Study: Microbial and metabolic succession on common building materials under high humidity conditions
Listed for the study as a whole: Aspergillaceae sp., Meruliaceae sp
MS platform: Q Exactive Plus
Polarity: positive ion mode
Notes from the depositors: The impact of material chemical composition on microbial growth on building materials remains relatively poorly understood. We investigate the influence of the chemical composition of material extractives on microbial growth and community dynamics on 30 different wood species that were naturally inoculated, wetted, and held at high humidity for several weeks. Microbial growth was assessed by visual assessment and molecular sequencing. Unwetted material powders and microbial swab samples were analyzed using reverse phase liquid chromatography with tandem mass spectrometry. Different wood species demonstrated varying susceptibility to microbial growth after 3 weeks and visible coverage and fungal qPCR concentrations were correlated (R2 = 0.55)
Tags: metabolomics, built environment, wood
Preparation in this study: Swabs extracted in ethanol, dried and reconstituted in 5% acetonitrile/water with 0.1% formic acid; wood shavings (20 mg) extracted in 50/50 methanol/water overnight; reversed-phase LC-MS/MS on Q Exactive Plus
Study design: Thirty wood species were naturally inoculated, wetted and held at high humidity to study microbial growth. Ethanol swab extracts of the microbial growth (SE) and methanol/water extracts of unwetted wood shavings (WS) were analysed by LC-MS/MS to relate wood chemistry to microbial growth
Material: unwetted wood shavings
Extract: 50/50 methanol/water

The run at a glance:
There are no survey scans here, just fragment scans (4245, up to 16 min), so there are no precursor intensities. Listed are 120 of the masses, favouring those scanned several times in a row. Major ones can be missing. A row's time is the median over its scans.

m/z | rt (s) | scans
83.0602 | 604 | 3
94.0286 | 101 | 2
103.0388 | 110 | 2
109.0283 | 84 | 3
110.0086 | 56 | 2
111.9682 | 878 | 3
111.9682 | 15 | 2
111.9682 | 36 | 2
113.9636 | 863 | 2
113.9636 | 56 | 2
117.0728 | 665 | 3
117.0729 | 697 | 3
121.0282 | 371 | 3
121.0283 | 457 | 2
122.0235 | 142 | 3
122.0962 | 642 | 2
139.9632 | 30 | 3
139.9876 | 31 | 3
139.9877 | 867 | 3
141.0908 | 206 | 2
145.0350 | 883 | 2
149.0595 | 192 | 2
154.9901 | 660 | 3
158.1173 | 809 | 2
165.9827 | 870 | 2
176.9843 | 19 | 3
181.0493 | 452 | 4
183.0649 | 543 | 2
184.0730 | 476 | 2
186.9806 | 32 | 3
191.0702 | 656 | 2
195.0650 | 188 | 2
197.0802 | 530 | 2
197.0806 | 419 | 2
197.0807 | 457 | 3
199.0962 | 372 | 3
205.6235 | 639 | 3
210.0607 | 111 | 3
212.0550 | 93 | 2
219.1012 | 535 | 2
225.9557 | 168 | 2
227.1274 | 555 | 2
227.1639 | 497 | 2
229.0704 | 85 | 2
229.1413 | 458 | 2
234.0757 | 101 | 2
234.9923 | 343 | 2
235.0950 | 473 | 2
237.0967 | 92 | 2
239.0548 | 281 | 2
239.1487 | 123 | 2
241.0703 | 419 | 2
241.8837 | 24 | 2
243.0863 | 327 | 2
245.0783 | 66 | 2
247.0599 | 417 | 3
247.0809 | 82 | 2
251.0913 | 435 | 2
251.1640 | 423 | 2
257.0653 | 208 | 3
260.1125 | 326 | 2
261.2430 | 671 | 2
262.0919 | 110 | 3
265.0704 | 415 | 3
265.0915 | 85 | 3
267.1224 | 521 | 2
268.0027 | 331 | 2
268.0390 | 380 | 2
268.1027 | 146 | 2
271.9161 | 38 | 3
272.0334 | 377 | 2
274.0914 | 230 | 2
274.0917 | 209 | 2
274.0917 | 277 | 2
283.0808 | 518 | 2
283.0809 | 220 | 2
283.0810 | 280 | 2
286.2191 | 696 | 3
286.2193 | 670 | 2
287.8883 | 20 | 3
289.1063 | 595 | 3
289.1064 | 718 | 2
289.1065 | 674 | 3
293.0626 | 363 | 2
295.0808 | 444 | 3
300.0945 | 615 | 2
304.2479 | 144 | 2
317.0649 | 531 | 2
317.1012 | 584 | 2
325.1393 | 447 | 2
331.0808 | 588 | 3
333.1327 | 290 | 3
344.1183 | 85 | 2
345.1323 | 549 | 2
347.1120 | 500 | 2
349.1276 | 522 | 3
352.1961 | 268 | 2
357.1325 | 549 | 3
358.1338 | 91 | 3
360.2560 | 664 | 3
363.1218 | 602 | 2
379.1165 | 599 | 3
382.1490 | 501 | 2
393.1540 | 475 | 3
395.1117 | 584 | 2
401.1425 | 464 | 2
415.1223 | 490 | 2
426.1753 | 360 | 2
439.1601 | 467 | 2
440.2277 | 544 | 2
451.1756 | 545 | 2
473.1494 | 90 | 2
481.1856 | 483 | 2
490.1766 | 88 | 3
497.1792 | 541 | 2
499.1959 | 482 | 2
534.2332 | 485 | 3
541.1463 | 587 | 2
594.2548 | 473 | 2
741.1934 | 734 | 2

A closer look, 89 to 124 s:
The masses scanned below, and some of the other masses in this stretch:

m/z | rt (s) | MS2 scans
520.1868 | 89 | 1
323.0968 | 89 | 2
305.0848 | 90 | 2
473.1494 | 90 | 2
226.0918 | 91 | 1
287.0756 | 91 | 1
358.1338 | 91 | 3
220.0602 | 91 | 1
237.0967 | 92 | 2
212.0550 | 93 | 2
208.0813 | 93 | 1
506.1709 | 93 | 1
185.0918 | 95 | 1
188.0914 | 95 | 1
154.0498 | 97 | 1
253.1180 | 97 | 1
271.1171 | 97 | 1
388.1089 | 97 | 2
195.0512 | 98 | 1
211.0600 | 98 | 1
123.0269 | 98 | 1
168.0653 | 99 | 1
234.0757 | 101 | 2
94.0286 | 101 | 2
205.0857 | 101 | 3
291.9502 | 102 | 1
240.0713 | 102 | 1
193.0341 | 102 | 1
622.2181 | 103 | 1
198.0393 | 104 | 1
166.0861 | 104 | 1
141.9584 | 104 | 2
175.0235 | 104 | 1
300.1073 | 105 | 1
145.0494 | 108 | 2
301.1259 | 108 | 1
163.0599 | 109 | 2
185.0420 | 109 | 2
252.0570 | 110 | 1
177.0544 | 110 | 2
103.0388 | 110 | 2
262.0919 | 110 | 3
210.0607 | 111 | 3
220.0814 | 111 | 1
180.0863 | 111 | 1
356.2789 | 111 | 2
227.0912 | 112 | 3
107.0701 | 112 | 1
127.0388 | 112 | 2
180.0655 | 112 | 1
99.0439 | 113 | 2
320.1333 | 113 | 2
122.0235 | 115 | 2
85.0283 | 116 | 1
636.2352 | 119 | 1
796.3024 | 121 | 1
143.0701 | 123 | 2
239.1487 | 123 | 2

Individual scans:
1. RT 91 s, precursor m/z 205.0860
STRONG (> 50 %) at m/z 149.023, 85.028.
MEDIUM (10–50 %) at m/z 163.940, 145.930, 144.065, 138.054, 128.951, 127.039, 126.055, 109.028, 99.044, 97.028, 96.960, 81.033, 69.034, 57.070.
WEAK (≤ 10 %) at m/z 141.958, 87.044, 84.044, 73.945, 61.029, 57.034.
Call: Ion formula probably C12H13O3+.
Assigned peaks:
m/z 57.034 C3H5O+
m/z 57.070 C4H9+
m/z 61.029 C2H5O2+
m/z 69.034 C4H5O+
m/z 81.033 C5H5O+
m/z 85.028 C4H5O2+
m/z 87.044 C4H7O2+
m/z 97.028 C5H5O2+
m/z 99.044 C5H7O2+
m/z 109.028 C6H5O2+ (C6H8O lost)
m/z 127.039 C6H7O3+ (C6H6 lost)
m/z 149.023 C8H5O3+ (C4H8 lost)

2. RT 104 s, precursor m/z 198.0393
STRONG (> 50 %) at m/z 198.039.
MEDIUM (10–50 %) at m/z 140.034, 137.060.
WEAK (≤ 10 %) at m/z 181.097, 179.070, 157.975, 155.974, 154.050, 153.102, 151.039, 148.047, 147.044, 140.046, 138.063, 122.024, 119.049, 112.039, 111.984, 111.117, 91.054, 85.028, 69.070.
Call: Ion formula probably C8H8NO5+. This ion alone may not settle the call.

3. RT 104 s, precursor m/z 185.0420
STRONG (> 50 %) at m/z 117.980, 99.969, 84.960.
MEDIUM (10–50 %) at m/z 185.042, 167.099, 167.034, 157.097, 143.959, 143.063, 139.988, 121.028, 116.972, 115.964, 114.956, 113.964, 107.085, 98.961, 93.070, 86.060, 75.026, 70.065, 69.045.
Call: By mass alone: 69.045 C3H5N2+. No confident formula. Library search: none.

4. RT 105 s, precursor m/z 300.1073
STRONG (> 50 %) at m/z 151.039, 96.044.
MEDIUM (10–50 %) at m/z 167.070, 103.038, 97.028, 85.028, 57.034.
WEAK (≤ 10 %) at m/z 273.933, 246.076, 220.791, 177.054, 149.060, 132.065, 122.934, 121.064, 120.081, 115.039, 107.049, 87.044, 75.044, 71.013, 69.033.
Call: Likely formula C13H17NO7 ([M+H]+, ion C13H18NO7+).
Assigned peaks:
m/z 57.034 C3H5O+
m/z 71.013 C3H3O2+
m/z 75.044 C3H7O2+
m/z 85.028 C4H5O2+
m/z 87.044 C4H7O2+
m/z 96.044 C5H6NO+
m/z 97.028 C5H5O2+
m/z 103.038 C4H7O3+
m/z 107.049 C7H7O+
m/z 115.039 C5H7O3+
m/z 120.081 C8H10N+
m/z 121.064 C8H9O+
m/z 132.065 C5H10NO3+
m/z 151.039 C8H7O3+
m/z 167.070 C9H11O3+
m/z 177.054 C10H9O3+

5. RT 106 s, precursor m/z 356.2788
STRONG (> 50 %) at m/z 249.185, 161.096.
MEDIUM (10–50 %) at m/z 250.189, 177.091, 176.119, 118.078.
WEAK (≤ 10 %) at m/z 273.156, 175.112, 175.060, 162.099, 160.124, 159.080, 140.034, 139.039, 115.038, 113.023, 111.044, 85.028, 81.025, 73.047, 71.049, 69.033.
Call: [M+NH4]+ of C20H34O4; best candidate, uncertain: 1,4-bis(2-tert-butylperoxypropan-2-yl)benzene, CC(C)(C)OOC(C)(C)c1ccc(C(C)(C)OOC(C)(C)C)cc1.
Assigned peaks:
m/z 85.028 C4H5O2+
m/z 118.078 C9H10+•
m/z 161.096 C11H13O+
m/z 175.112 C12H15O+
m/z 176.119 C12H16O+•
m/z 177.091 C11H13O2+
Structure candidates for C20H34O4 [M+NH4]+, most likely first:
1,4-bis(2-tert-butylperoxypropan-2-yl)benzene, CC(C)(C)OOC(C)(C)c1ccc(C(C)(C)OOC(C)(C)C)cc1: 0.56
other: 0.44

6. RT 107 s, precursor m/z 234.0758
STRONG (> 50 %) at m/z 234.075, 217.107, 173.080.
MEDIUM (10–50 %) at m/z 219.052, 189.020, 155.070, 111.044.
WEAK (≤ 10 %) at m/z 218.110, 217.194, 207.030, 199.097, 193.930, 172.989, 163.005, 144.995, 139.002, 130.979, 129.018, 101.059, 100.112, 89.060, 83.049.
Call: Likely formula C12H11NO4 ([M+H]+, ion C12H12NO4+). Some main peaks are unassigned, so the spectrum may be mixed.

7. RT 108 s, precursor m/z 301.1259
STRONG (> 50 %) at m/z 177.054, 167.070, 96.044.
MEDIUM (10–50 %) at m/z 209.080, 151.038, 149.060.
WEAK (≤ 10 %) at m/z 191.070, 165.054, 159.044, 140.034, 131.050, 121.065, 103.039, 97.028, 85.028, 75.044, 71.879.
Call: By mass alone: 140.034 C6H6NO3+, 103.039 C4H7O3+, 85.028 C4H5O2+, 75.044 C3H7O2+. No confident formula. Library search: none.

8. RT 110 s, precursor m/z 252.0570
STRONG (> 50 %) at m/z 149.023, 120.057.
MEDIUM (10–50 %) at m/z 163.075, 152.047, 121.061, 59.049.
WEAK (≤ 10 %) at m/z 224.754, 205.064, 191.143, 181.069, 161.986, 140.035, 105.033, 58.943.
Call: No confident formula. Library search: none.

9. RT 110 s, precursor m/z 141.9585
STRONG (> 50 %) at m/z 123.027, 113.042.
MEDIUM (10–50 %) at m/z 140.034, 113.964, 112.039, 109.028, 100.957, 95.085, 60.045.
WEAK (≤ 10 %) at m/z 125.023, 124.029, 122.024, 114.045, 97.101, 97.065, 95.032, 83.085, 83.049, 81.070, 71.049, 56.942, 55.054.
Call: Likely iron adduct ion: FeC3H4NO2+. A better scan would help confirm this.

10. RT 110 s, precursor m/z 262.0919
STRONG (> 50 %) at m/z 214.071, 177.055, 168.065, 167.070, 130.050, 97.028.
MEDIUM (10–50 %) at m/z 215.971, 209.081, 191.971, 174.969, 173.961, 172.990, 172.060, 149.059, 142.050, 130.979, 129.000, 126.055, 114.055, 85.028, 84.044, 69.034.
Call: Ion formula probably C10H16NO7+.
Assigned peaks:
m/z 69.034 C4H5O+
m/z 84.044 C4H6NO+
m/z 85.028 C4H5O2+
m/z 97.028 C5H5O2+
m/z 114.055 C5H8NO2+
m/z 126.055 C6H8NO2+
m/z 130.050 C5H8NO3+
m/z 142.050 C6H8NO3+
m/z 149.059 C9H9O2+
m/z 167.070 C9H11O3+ (CH5NO4 lost)
m/z 168.065 C8H10NO3+ (C2H6O4 lost)
m/z 172.060 C7H10NO4+ (C3H6O3 lost)
m/z 214.071 C9H12NO5+ (CH4O2 lost)

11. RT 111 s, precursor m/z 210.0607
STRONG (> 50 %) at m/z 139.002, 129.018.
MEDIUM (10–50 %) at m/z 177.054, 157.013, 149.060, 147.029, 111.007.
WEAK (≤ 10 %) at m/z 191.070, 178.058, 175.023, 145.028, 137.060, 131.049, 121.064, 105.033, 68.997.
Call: Likely Citric acid, O=C(O)CC(O)(CC(=O)O)C(=O)O (C6H8O7, [M+NH4]+).
Assigned peaks:
m/z 68.997 C3HO2+
m/z 111.007 C5H3O3+
m/z 129.018 C5H5O4+
m/z 147.029 C5H7O5+ (CH5NO2 lost)
m/z 157.013 C6H5O5+ (2 H2O + NH3 lost)
m/z 175.023 C6H7O6+ (H2O + NH3 lost)
Structure candidates for C6H8O7 [M+NH4]+, most likely first:
Citric acid, O=C(O)CC(O)(CC(=O)O)C(=O)O: 0.81
other: 0.19

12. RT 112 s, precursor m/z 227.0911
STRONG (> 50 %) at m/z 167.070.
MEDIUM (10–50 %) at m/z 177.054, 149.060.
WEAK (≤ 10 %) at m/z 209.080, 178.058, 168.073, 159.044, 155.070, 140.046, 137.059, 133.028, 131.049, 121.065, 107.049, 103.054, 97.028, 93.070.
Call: Likely formula C11H14O5 ([M+H]+, ion C11H15O5+).
Assigned peaks:
m/z 121.065 C8H9O+
m/z 131.049 C9H7O+
m/z 137.059 C8H9O2+ (C3H6O3 lost)
m/z 149.060 C9H9O2+ (C2H6O3 lost)
m/z 159.044 C10H7O2+
m/z 167.070 C9H11O3+ (C2H4O2 lost)
m/z 177.054 C10H9O3+
m/z 209.080 C11H13O4+ (H2O lost)

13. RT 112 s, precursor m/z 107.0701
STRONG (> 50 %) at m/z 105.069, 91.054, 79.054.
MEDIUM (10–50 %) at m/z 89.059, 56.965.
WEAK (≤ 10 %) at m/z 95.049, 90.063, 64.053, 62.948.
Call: Ion formula C4H11O3+; adduct and structure open. A better scan would help confirm this. Some main peaks are unassigned, so the spectrum may be mixed.

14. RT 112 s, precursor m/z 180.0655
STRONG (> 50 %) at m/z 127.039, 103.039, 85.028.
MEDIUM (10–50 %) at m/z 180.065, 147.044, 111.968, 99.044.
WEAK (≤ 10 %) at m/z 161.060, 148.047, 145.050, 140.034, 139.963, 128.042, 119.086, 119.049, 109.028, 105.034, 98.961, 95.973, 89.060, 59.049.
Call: Ion formula probably C9H10NO3+.
Assigned peaks:
m/z 85.028 C4H5O2+ (C5H5NO lost)
m/z 99.044 C5H7O2+ (C4H3NO lost)
m/z 103.039 C4H7O3+ (C5H3N lost)
m/z 105.034 C7H5O+ (C2H5NO2 lost)
m/z 109.028 C6H5O2+ (C3H5NO lost)
m/z 119.049 C8H7O+ (CH3NO2 lost)
m/z 127.039 C6H7O3+ (C3H3N lost)
m/z 140.034 C6H6NO3+ (C3H4 lost)
m/z 180.065 precursor

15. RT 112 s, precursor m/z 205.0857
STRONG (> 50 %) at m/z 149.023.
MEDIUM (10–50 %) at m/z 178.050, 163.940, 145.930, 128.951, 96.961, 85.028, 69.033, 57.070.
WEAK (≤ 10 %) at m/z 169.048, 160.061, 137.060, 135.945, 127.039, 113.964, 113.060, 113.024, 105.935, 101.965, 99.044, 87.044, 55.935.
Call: Likely formula C12H12O3 ([M+H]+, ion C12H13O3+).
Assigned peaks:
m/z 57.070 C4H9+
m/z 69.033 C4H5O+
m/z 85.028 C4H5O2+
m/z 87.044 C4H7O2+
m/z 149.023 C8H5O3+ (C4H8 lost)
Structure candidates for C12H14O4 [M+H-H2O]+, most likely first:
Monobutyl phthalate, CCCCOC(=O)c1ccccc1C(=O)O: 0.16
other: 0.84

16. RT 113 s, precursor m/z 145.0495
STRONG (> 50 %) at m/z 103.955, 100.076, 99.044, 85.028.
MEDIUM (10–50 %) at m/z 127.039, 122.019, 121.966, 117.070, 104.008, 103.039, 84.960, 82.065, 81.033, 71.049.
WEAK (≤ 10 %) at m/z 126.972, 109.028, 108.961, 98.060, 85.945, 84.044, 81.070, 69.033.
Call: Ion formula probably C6H9O4+.

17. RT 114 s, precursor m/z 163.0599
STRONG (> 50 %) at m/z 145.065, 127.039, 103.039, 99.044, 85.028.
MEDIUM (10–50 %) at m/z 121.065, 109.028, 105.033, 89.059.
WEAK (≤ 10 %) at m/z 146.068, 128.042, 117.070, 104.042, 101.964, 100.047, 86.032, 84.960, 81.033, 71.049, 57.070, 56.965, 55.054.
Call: Ion formula C6H11O5+; adduct and structure open.
Assigned peaks:
m/z 57.070 C4H9+
m/z 71.049 C4H7O+ (C2H4O4 lost)
m/z 81.033 C5H5O+
m/z 85.028 C4H5O2+ (C2H6O3 lost)
m/z 89.059 C4H9O2+ (C2H2O3 lost)
m/z 99.044 C5H7O2+ (CH2O2 + H2O lost)
m/z 103.039 C4H7O3+ (C2H4O2 lost)
m/z 109.028 C6H5O2+ (3 H2O lost)
m/z 127.039 C6H7O3+ (2 H2O lost)

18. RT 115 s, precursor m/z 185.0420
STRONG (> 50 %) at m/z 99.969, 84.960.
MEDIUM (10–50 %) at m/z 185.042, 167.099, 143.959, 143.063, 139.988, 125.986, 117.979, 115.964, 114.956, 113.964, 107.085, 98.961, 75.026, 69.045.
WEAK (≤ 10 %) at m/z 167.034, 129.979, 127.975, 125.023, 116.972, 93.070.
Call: Ion formula C6H10NaO5+; adduct and structure open. This ion alone may not settle the call. Some main peaks are unassigned, so the spectrum may be mixed.

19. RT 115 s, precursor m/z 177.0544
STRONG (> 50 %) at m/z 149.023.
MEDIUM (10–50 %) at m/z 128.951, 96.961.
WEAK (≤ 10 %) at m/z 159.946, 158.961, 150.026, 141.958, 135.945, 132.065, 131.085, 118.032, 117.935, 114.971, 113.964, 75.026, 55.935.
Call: [M+H-H2O]+ of C10H10O4; probably Monoethyl phthalate, CCOC(=O)c1ccccc1C(=O)O or a near isomer.
Assigned peaks:
m/z 149.023 C8H5O3+ (C2H4 lost)
Structure candidates for C10H10O4 [M+H-H2O]+, most likely first:
Monoethyl phthalate, CCOC(=O)c1ccccc1C(=O)O: 0.26
other: 0.74

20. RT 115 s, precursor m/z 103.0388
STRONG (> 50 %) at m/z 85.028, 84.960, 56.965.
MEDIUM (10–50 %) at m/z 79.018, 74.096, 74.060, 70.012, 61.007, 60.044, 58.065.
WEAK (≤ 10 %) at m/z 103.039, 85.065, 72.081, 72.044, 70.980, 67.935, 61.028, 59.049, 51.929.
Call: Ion formula probably C4H7O3+.

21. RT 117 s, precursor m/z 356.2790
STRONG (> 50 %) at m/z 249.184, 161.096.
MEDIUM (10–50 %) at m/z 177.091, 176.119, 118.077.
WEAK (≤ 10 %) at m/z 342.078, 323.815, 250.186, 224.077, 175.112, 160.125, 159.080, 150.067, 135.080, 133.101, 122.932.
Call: [M+NH4]+ of C20H34O4; best candidate, uncertain: 1,4-bis(2-tert-butylperoxypropan-2-yl)benzene, CC(C)(C)OOC(C)(C)c1ccc(C(C)(C)OOC(C)(C)C)cc1.
Assigned peaks:
m/z 118.077 C9H10+•
m/z 161.096 C11H13O+
m/z 175.112 C12H15O+
m/z 176.119 C12H16O+•
m/z 177.091 C11H13O2+
Structure candidates for C20H34O4 [M+NH4]+, most likely first:
1,4-bis(2-tert-butylperoxypropan-2-yl)benzene, CC(C)(C)OOC(C)(C)c1ccc(C(C)(C)OOC(C)(C)C)cc1: 0.57
other: 0.43

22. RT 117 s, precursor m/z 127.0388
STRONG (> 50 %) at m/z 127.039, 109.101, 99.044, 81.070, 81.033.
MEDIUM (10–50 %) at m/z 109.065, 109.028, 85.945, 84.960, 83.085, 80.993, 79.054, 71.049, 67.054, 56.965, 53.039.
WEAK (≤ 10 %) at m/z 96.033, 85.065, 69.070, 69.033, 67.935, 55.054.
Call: Ion formula C6H7O3+; adduct and structure open.

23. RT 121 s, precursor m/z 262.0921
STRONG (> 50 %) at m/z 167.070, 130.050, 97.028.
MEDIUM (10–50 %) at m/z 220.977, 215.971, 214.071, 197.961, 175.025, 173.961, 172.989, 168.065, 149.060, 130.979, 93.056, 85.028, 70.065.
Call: Neutral losses: C5H8O4 to 130.050. Ranked ion formulas (unconfirmed): C10H16NO7+ 0.54. Top candidate: [M+H]+ of C10H15NO7. If C10H16NO7+: assigned ions: 214.071 C9H12NO5+, 168.065 C8H10NO3+, 167.070 C9H11O3+, 149.060 C9H9O2+, 130.050 C5H8NO3+, 97.028 C5H5O2+, 85.028 C4H5O2+, 70.065 C4H8N+. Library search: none.

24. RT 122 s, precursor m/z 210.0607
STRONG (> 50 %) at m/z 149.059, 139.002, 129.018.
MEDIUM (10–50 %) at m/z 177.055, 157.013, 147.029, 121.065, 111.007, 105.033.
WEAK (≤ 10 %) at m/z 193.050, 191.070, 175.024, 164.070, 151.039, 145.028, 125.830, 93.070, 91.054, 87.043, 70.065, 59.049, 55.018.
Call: Likely Citric acid, O=C(O)CC(O)(CC(=O)O)C(=O)O (C6H8O7, [M+NH4]+). A better scan would help confirm this.
Assigned peaks:
m/z 55.018 C3H3O+
m/z 59.049 C3H7O+
m/z 87.043 C4H7O2+
m/z 111.007 C5H3O3+
m/z 129.018 C5H5O4+
m/z 147.029 C5H7O5+ (CH5NO2 lost)
m/z 157.013 C6H5O5+ (2 H2O + NH3 lost)
Structure candidates for C6H8O7 [M+NH4]+, most likely first:
Citric acid, O=C(O)CC(O)(CC(=O)O)C(=O)O: 0.78
other: 0.22

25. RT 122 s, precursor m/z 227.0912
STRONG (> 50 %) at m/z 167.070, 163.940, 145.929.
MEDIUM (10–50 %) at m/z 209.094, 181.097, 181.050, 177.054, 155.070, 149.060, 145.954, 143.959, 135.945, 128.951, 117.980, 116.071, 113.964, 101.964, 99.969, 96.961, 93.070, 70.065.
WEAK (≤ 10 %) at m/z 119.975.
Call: Neutral losses: C2H6O to 181.050, C2H4O2 to 167.070. By mass alone: 116.071 C5H10NO2+, 93.070 C7H9+, 70.065 C4H8N+. No confident formula. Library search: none.

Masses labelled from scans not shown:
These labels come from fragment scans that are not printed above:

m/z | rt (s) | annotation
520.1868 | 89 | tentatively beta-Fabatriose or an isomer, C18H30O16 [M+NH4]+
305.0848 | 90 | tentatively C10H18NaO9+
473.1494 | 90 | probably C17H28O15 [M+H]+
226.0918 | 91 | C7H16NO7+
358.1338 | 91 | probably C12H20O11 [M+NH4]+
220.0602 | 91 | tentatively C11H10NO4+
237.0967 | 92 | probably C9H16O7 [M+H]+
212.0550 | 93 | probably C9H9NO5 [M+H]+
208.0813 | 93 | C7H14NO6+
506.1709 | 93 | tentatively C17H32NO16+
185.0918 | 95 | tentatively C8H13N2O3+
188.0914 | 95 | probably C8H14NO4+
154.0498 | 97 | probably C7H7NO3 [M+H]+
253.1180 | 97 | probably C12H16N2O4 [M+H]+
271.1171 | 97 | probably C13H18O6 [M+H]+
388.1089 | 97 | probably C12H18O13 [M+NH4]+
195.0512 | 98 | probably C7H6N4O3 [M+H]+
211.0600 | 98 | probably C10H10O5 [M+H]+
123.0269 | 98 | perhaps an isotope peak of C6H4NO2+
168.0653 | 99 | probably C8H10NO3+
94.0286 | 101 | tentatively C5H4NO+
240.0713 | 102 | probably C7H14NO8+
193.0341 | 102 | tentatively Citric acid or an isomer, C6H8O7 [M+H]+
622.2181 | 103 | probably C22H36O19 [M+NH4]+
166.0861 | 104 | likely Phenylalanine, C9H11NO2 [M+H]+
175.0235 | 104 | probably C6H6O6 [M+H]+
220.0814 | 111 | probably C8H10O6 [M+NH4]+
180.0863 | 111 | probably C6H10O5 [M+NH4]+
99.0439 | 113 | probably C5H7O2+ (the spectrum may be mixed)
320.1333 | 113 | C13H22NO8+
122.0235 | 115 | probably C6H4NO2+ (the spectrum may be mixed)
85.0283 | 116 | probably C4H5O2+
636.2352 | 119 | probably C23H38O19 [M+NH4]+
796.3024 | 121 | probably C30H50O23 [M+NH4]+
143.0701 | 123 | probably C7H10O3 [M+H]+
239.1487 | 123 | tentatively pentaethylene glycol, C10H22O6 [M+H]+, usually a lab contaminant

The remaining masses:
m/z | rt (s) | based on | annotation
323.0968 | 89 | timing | probably [M+H-H2O]+ of the molecule that gives 358.1338 (C12H20O11)
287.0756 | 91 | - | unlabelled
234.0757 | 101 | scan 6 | probably C12H11NO4 [M+H]+ (the spectrum may be mixed)
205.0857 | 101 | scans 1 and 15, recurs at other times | probably C12H12O3 [M+H]+ (perhaps background, or a peak's tail)
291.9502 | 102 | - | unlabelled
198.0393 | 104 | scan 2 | tentatively C8H8NO5+
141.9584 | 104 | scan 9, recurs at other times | probably an iron adduct ion (perhaps background, or a peak's tail)
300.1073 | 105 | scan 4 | probably C13H17NO7 [M+H]+
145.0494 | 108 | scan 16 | tentatively C6H9O4+
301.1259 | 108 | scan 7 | unlabelled
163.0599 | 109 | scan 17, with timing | probably [M+H]+ of the molecule that gives 180.0863 (C6H10O5)
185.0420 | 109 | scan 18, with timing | probably [M+Na]+ of the molecule that gives 180.0863 (C6H10O5)
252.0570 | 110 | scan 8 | unlabelled
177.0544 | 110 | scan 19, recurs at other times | likely Monoethyl phthalate or an isomer, C10H10O4 [M+H-H2O]+, usually a lab contaminant (perhaps background, or a peak's tail)
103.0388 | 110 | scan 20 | tentatively C4H7O3+
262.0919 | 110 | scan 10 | tentatively C10H16NO7+
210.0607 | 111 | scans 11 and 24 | likely Citric acid, C6H8O7 [M+NH4]+
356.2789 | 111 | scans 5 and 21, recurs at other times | tentatively 1,4-bis(2-tert-butylperoxypropan-2-yl)benzene, C20H34O4 [M+NH4]+, usually a lab contaminant (perhaps background, or a peak's tail)
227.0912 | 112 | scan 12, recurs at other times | probably C11H14O5 [M+H]+ (perhaps background, or a peak's tail)
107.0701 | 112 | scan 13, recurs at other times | probably C4H11O3+ (the spectrum may be mixed) (perhaps background, or a peak's tail)
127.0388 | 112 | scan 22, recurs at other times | probably C6H7O3+ (perhaps background, or a peak's tail)
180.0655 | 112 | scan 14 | tentatively C9H10NO3+

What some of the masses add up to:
- At 91 s, 2 masses probably come from one molecule, C12H20O11: 358.1338 [M+NH4]+ and 323.0968 [M+H-H2O]+.
- At 111 s, 3 masses probably come from one molecule, C6H10O5: 180.0863 [M+NH4]+, 163.0599 [M+H]+ and 185.0420 [M+Na]+.